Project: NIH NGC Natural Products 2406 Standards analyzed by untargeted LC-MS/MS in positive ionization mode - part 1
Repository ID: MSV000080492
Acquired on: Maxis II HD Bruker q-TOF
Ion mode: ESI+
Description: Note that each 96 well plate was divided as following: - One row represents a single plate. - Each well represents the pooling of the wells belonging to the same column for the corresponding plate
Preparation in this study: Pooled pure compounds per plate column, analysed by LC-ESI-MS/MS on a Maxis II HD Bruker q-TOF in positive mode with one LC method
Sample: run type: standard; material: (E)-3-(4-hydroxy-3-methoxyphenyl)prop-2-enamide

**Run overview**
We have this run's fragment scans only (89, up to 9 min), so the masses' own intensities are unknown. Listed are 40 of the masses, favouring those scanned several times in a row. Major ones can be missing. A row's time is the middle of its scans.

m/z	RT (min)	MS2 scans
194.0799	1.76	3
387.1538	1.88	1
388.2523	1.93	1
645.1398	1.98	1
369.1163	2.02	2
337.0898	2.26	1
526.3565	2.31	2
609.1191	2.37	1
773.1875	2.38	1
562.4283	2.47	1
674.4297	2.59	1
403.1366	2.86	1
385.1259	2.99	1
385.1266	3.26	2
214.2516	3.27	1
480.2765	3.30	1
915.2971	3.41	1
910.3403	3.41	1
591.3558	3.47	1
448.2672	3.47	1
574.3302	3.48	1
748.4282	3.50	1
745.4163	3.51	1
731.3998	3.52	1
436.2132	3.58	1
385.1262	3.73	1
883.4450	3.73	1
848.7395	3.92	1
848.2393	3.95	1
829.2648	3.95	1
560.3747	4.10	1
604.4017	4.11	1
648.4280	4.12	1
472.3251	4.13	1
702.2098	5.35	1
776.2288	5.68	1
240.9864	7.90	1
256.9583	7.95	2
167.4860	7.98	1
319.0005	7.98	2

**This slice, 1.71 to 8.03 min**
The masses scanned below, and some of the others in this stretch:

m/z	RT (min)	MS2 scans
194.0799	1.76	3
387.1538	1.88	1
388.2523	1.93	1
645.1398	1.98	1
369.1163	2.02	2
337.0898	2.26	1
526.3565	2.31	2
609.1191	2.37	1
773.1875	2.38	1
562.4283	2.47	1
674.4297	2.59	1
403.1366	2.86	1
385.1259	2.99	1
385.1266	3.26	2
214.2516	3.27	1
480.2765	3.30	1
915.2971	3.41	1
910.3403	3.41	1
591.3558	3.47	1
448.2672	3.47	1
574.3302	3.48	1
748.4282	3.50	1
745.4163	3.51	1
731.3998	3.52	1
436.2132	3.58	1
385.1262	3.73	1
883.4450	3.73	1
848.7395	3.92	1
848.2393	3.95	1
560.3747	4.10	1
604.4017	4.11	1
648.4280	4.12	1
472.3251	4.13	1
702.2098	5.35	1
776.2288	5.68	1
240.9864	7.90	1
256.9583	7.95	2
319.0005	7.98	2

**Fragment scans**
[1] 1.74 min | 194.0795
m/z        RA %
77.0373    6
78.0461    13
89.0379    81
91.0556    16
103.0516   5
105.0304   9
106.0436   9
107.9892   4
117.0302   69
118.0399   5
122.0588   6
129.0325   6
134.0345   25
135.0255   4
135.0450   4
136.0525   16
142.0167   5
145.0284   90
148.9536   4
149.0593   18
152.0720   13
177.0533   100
[M+H]+ of C10H11NO3; a weak lead is Ferulamide, COc1cc(C=CC(N)=O)ccc1O or something close to it. This scan alone may not settle the call. Estimated probability 0.58.
Chance of each structure for C10H11NO3 [M+H]+: Ferulamide, COc1cc(C=CC(N)=O)ccc1O (40%); something else (60%)
Assigned peaks: 177.0533: C10H9O3+ (NH3 lost); 152.0720: C8H10NO2+ (C2H2O lost); 149.0593: C9H9O2+ (CH3NO lost); 145.0284: C9H5O2+; 135.0450: C8H7O2+ (C2H5NO lost); 129.0325: C9H5O+; 122.0588: C7H8NO+ (C3H4O2 lost); 91.0556: C7H7+; 89.0379: C7H5+; 77.0373: C6H5+

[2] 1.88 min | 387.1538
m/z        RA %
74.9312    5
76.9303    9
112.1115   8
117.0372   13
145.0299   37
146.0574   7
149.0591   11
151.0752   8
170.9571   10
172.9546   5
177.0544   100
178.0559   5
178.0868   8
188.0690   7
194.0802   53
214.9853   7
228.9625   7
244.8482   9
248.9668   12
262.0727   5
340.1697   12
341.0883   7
[2M+H]+ of C10H11NO3; a weak lead is Ferulamide, COc1cc(C=CC(N)=O)ccc1O or something close to it. This ion alone may not settle the call. Estimated probability 0.52.
Assigned peaks: 262.0727: C13H12NO5+; 194.0802: C10H12NO3+; 188.0690: C11H10NO2+; 178.0868: C10H12NO2+; 177.0544: C10H9O3+; 151.0752: C9H11O2+; 149.0591: C9H9O2+; 145.0299: C9H5O2+; 112.1115: C7H14N+

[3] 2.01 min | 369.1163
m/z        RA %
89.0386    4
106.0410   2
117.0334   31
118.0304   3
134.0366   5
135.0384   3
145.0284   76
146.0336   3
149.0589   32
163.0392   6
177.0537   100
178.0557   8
Tentatively 3-O-Feruloylquinic acid, COc1cc(C=CC(=O)OC2CC(O)(C(=O)O)CC(O)C2O)ccc1O (C17H20O9, [M+H]+). Estimated probability 0.68. Likely class: Organooxygen compounds.
Chance of each structure for C17H20O9 [M+H]+: 3-O-Feruloylquinic acid, COc1cc(C=CC(=O)OC2CC(O)(C(=O)O)CC(O)C2O)ccc1O (68%); COc1ccc(C=CC(=O)OC2CC(O)(C(=O)O)CC(O)C2O)cc1O (8%); 4-Feruloylquinic acid, COc1cc(C=CC(=O)OC2C(O)CC(O)(C(=O)O)CC2O)ccc1O (4%); something else (20%)
Assigned peaks: 177.0537: C10H9O3+; 163.0392: C9H7O3+; 149.0589: C9H9O2+; 145.0284: C9H5O2+; 117.0334: C8H5O+; 89.0386: C7H5+

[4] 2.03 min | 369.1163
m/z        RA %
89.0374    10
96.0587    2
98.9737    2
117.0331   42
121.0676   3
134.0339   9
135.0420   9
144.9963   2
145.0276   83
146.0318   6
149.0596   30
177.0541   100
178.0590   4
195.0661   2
Tentatively 3-O-Feruloylquinic acid, COc1cc(C=CC(=O)OC2CC(O)(C(=O)O)CC(O)C2O)ccc1O (C17H20O9, [M+H]+). Estimated probability 0.67. Likely class: Organooxygen compounds.
Chance of each structure for C17H20O9 [M+H]+: 3-O-Feruloylquinic acid, COc1cc(C=CC(=O)OC2CC(O)(C(=O)O)CC(O)C2O)ccc1O (67%); COc1ccc(C=CC(=O)OC2CC(O)(C(=O)O)CC(O)C2O)cc1O (8%); 4-Feruloylquinic acid, COc1cc(C=CC(=O)OC2C(O)CC(O)(C(=O)O)CC2O)ccc1O (4%); something else (21%)
Assigned peaks: 177.0541: C10H9O3+; 149.0596: C9H9O2+; 145.0276: C9H5O2+; 117.0331: C8H5O+; 89.0374: C7H5+

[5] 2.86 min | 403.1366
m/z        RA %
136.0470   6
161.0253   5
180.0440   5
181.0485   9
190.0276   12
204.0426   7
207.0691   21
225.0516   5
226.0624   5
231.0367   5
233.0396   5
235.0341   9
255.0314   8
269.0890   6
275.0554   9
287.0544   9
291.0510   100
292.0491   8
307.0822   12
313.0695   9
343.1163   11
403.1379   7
Best ion formula, uncertain: C22H19N4O4+. This scan alone may not settle the call. Estimated probability 0.66.
Chance of each structure: Tryptoquivaline F, CC1NC2N(C1=O)c1ccccc1C21CC(n2cnc3ccccc3c2=O)C(=O)O1 as [M+H]+ (15%); chaetominine, CC1C(=O)N2c3ccccc3C3(O)CC(n4cnc5ccccc5c4=O)C(=O)N1C23 as [M+H]+ (14%); Fumigatoside F, CC1NC2N(C1=O)c1ccccc1C2(O)CC(C(=O)O)n1cnc2ccccc2c1=O as [M+H-H2O]+ (8%); something else (63%)
Assigned peaks: 403.1379: C22H19N4O4+ precursor; 343.1163: C20H15N4O2+ (C2H4O2 lost); 307.0822: C16H11N4O3+ (C6H8O lost); 269.0890: C15H13N2O3+; 226.0624: C12H8N3O2+; 181.0485: C9H9O4+

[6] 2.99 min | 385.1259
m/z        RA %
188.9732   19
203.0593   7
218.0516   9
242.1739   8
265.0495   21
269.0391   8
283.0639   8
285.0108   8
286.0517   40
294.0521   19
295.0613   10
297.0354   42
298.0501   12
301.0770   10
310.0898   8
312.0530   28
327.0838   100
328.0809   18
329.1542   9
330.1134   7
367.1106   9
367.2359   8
[M+H]+ of C21H20O7; a weak lead is COc1c2c(c(O)c3c(=O)c4c(OC)cccc4oc13)C1CCCC(C)(O2)O1 or something close to it. Estimated probability 0.59.
Chance of each structure for C21H20O7 [M+H]+: COc1c2c(c(O)c3c(=O)c4c(OC)cccc4oc13)C1CCCC(C)(O2)O1 (46%); COc1c2c(c(OC)c3c(=O)c4c(O)cccc4oc13)C1CCCC(C)(O2)O1 (in silico) (3%); something else (51%)
Assigned peaks: 327.0838: C18H15O6+ (C3H6O lost); 295.0613: C17H11O5+ (C4H10O2 lost); 265.0495: C16H9O4+

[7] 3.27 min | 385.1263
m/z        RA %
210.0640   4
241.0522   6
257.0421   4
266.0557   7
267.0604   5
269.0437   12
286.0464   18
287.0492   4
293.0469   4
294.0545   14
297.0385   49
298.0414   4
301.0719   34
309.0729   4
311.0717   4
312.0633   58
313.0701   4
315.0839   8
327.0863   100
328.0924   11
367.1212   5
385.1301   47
[M+H]+ of C21H20O7; a weak lead is COc1c2c(c(O)c3c(=O)c4c(OC)cccc4oc13)C1CCCC(C)(O2)O1 or something close to it. Estimated probability 0.67. Likely class: Benzopyrans.
Chance of each structure for C21H20O7 [M+H]+: COc1c2c(c(O)c3c(=O)c4c(OC)cccc4oc13)C1CCCC(C)(O2)O1 (20%); COc1ccc2oc3cc4c(c(O)c3c(=O)c2c1OC)C1CCCC(C)(O4)O1 (in silico) (4%); something else (76%)
Assigned peaks: 385.1301: C21H21O7+ precursor; 367.1212: C21H19O6+ (H2O lost); 327.0863: C18H15O6+ (C3H6O lost); 315.0839: C17H15O6+ (C4H6O lost); 309.0729: C18H13O5+ (C3H8O2 lost); 301.0719: C16H13O6+ (C5H8O lost); 297.0385: C16H9O6+ (C5H12O lost); 269.0437: C15H9O5+; 257.0421: C14H9O5+; 241.0522: C14H9O4+

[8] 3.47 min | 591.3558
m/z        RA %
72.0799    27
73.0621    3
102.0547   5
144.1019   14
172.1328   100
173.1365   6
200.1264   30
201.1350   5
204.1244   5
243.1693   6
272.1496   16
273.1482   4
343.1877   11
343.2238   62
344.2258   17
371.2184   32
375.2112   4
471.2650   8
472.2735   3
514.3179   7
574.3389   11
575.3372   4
Likely formula C27H47N3O10 ([M+NH4]+, ion C27H51N4O10+). Estimated probability 0.76.
Chance of each structure for C27H47N3O10 [M+NH4]+: COC(=O)C(NC(=O)C(C)OC(=O)C(NC(=O)C(OC(=O)C(NC(=O)C(C)O)C(C)C)C(C)C)C(C)C)C(C)C (in silico) (12%); something else (88%)
Assigned peaks: 574.3389: C27H48N3O10+ (NH3 lost); 514.3179: C25H44N3O8+ (C2H7NO2 lost); 371.2184: C18H31N2O6+; 343.2238: C17H31N2O5+; 343.1877: C16H27N2O6+; 273.1482: C17H21O3+; 272.1496: C13H22NO5+; 243.1693: C12H23N2O3+; 204.1244: C9H18NO4+; 201.1350: C8H17N4O2+; 172.1328: C9H18NO2+; 144.1019: C7H14NO2+; 102.0547: C4H8NO2+; 72.0799: C4H10N+

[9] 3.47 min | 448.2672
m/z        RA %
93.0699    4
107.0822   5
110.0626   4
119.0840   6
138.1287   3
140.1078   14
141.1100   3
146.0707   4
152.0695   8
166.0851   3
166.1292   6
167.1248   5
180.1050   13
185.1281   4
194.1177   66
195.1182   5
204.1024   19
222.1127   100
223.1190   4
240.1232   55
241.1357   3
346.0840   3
Likely formula C25H37NO6 ([M+H]+, ion C25H38NO6+). This scan alone may not settle the call. Estimated probability 0.70.
Assigned peaks: 240.1232: C12H18NO4+; 222.1127: C12H16NO3+; 204.1024: C12H14NO2+; 194.1177: C11H16NO2+; 152.0695: C8H10NO2+; 140.1078: C8H14NO+; 119.0840: C9H11+

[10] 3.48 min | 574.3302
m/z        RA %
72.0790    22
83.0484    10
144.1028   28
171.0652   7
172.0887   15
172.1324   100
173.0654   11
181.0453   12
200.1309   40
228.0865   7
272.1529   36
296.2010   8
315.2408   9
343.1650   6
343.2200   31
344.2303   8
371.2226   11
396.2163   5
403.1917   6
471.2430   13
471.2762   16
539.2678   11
Appears at about the same time as scan 8, and the two masses fit one molecule, C27H47N3O10, as [M+NH4]+ there and [M+H]+ here. So this ion is probably C27H48N3O10+.
Assigned peaks: 403.1917: C19H31O9+; 343.2200: C17H31N2O5+; 296.2010: C20H26NO+; 228.0865: C10H14NO5+; 181.0453: C4H9N2O6+; 172.1324: C9H18NO2+; 171.0652: C8H11O4+; 144.1028: C7H14NO2+; 83.0484: C5H7O+; 72.0790: C4H10N+

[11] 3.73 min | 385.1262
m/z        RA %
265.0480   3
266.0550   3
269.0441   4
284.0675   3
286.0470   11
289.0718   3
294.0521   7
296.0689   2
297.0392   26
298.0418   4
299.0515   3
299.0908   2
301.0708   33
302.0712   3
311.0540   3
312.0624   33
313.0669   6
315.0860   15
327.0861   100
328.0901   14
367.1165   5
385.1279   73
[M+H]+ of C21H20O7; a weak lead is COc1c2c(c(O)c3c(=O)c4c(OC)cccc4oc13)C1CCCC(C)(O2)O1 or something close to it. Estimated probability 0.67.
Chance of each structure for C21H20O7 [M+H]+: COc1c2c(c(O)c3c(=O)c4c(OC)cccc4oc13)C1CCCC(C)(O2)O1 (21%); something else (79%)
Assigned peaks: 385.1279: C21H21O7+ precursor; 367.1165: C21H19O6+ (H2O lost); 327.0861: C18H15O6+ (C3H6O lost); 315.0860: C17H15O6+ (C4H6O lost); 301.0708: C16H13O6+ (C5H8O lost); 297.0392: C16H9O6+ (C5H12O lost); 269.0441: C15H9O5+

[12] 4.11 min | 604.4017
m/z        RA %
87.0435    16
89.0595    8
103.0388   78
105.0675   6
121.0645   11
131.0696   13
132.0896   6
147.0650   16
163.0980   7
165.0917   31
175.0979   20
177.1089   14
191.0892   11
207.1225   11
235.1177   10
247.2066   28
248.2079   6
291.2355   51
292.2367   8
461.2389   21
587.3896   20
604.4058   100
Tentatively CCCCCCCCCc1ccc(OCCOCCOCCOCCOCCOCCOCCOCC(=O)O)cc1 (C31H54O10, [M+NH4]+). Estimated probability 0.56.
Chance of each structure for C31H54O10 [M+NH4]+: CCCCCCCCCc1ccc(OCCOCCOCCOCCOCCOCCOCCOCC(=O)O)cc1 (56%); CCC(C)CCC(CC)c1ccc(OCCOCCOCCOCCOCCOCCOCCOCC(=O)O)cc1 (6%); something else (38%)
Assigned peaks: 604.4058: C31H58NO10+ precursor; 461.2389: C22H37O10+; 247.2066: C17H27O+; 235.1177: C10H19O6+; 207.1225: C9H19O5+; 191.0892: C8H15O5+; 175.0979: C8H15O4+; 165.0917: C10H13O2+; 163.0980: C7H15O4+; 147.0650: C6H11O4+; 131.0696: C6H11O3+; 121.0645: C8H9O+; 103.0388: C4H7O3+; 89.0595: C4H9O2+; 87.0435: C4H7O2+

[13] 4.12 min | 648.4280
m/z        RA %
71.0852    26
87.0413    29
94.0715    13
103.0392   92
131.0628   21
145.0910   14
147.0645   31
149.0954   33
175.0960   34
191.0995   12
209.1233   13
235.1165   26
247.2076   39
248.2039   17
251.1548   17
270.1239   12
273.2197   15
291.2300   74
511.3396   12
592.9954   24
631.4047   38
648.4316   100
Best ion formula, uncertain: C33H62NO11+. This scan alone may not settle the call. Estimated probability 0.83.
Assigned peaks: 648.4316: C33H62NO11+ precursor; 631.4047: C33H59O11+ (NH3 lost); 291.2300: C19H31O2+; 273.2197: C19H29O+; 247.2076: C17H27O+; 235.1165: C10H19O6+; 175.0960: C8H15O4+; 149.0954: C10H13O+; 147.0645: C6H11O4+; 103.0392: C4H7O3+; 71.0852: C5H11+

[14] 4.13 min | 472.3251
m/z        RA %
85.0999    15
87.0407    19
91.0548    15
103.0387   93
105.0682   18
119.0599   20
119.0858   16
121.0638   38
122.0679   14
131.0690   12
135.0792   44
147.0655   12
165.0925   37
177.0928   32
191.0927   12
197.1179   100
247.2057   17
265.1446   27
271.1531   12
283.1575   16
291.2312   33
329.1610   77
[M+NH4]+ of C25H42O7; a weak lead is CCCCCCCCCc1ccc(OCCOCCOCCOCCOCC(=O)O)cc1 or something close to it. This scan alone may not settle the call. Estimated probability 0.51.
Chance of each structure for C25H42O7 [M+NH4]+: CCCCCCCCCc1ccc(OCCOCCOCCOCCOCC(=O)O)cc1 (17%); CCC(C)CCC(CC)c1ccc(OCCOCCOCCOCCOCC(=O)O)cc1 (8%); CCCCCCC(C)(C)c1ccc(OCCOCCOCCOCCOCC(=O)O)cc1 (in silico) (4%); something else (71%)
Assigned peaks: 329.1610: C16H25O7+; 291.2312: C19H31O2+; 271.1531: C14H23O5+; 247.2057: C17H27O+; 197.1179: C11H17O3+; 191.0927: C8H15O5+; 177.0928: C11H13O2+; 165.0925: C10H13O2+; 147.0655: C6H11O4+; 135.0792: C9H11O+; 131.0690: C6H11O3+; 121.0638: C8H9O+; 119.0858: C9H11+; 105.0682: C8H9+; 103.0387: C4H7O3+; 91.0548: C7H7+; 85.0999: C6H13+

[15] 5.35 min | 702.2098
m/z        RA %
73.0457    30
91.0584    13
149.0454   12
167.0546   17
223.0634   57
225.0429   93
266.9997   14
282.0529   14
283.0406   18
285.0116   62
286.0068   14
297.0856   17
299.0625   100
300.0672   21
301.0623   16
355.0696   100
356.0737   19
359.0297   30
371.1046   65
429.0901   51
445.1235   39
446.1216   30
Likely siloxane background ion. Estimated probability 0.95.

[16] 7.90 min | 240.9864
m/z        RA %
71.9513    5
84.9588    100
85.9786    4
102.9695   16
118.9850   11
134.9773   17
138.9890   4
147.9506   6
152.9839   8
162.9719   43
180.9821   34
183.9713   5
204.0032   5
Likely inorganic or metal-containing ion. Estimated probability 0.80.

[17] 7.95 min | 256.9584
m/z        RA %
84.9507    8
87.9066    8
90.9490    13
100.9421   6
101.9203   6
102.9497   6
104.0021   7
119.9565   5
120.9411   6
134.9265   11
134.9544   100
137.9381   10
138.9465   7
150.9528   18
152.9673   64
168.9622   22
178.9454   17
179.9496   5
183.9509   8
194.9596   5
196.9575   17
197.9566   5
Likely inorganic or metal-containing ion. Estimated probability 0.80.

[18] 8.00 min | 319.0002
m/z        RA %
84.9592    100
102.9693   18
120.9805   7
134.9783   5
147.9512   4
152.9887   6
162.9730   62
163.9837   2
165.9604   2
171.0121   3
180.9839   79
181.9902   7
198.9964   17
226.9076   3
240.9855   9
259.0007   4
Likely inorganic or metal-containing ion. Estimated probability 0.80.

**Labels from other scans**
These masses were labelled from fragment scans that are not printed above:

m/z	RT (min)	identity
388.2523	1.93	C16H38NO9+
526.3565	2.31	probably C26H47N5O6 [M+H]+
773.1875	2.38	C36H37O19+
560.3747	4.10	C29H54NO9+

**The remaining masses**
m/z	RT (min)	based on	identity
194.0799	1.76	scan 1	tentatively Ferulamide or an isomer, C10H11NO3 [M+H]+
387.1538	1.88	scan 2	tentatively Ferulamide or an isomer, C10H11NO3 [2M+H]+
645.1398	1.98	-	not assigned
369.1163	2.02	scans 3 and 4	tentatively 3-O-Feruloylquinic acid, C17H20O9 [M+H]+
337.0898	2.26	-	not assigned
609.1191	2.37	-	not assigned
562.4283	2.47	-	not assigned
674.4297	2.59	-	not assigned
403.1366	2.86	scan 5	tentatively C22H19N4O4+
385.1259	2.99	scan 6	tentatively COc1c2c(c(O)c3c(=O)c4c(OC)cccc4oc13)C1CCCC(C)(O2)O1 or an isomer, C21H20O7 [M+H]+
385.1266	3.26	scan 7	tentatively COc1c2c(c(O)c3c(=O)c4c(OC)cccc4oc13)C1CCCC(C)(O2)O1 or an isomer, C21H20O7 [M+H]+
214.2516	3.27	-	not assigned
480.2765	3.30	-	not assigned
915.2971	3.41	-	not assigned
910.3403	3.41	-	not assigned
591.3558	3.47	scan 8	probably C27H47N3O10 [M+NH4]+
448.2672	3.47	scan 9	probably C25H37NO6 [M+H]+
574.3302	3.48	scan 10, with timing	probably [M+H]+ of the molecule that gives 591.3558 (C27H47N3O10)
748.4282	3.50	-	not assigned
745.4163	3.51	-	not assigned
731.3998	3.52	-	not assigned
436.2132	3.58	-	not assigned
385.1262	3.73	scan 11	tentatively COc1c2c(c(O)c3c(=O)c4c(OC)cccc4oc13)C1CCCC(C)(O2)O1 or an isomer, C21H20O7 [M+H]+
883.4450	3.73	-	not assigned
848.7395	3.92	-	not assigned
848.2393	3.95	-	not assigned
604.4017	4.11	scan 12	tentatively CCCCCCCCCc1ccc(OCCOCCOCCOCCOCCOCCOCCOCC(=O)O)cc1, C31H54O10 [M+NH4]+, usually a lab contaminant
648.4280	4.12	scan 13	tentatively C33H62NO11+
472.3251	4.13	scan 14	tentatively CCCCCCCCCc1ccc(OCCOCCOCCOCCOCC(=O)O)cc1 or an isomer, C25H42O7 [M+NH4]+, usually a lab contaminant
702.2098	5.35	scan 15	probably a siloxane background ion
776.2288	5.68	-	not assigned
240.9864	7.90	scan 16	probably an inorganic or metal-containing ion
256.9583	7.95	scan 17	probably an inorganic or metal-containing ion
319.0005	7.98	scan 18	probably an inorganic or metal-containing ion

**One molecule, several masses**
- At 3.47 min, 2 masses probably come from one molecule, C27H47N3O10: 591.3558 [M+NH4]+ and 574.3302 [M+H]+.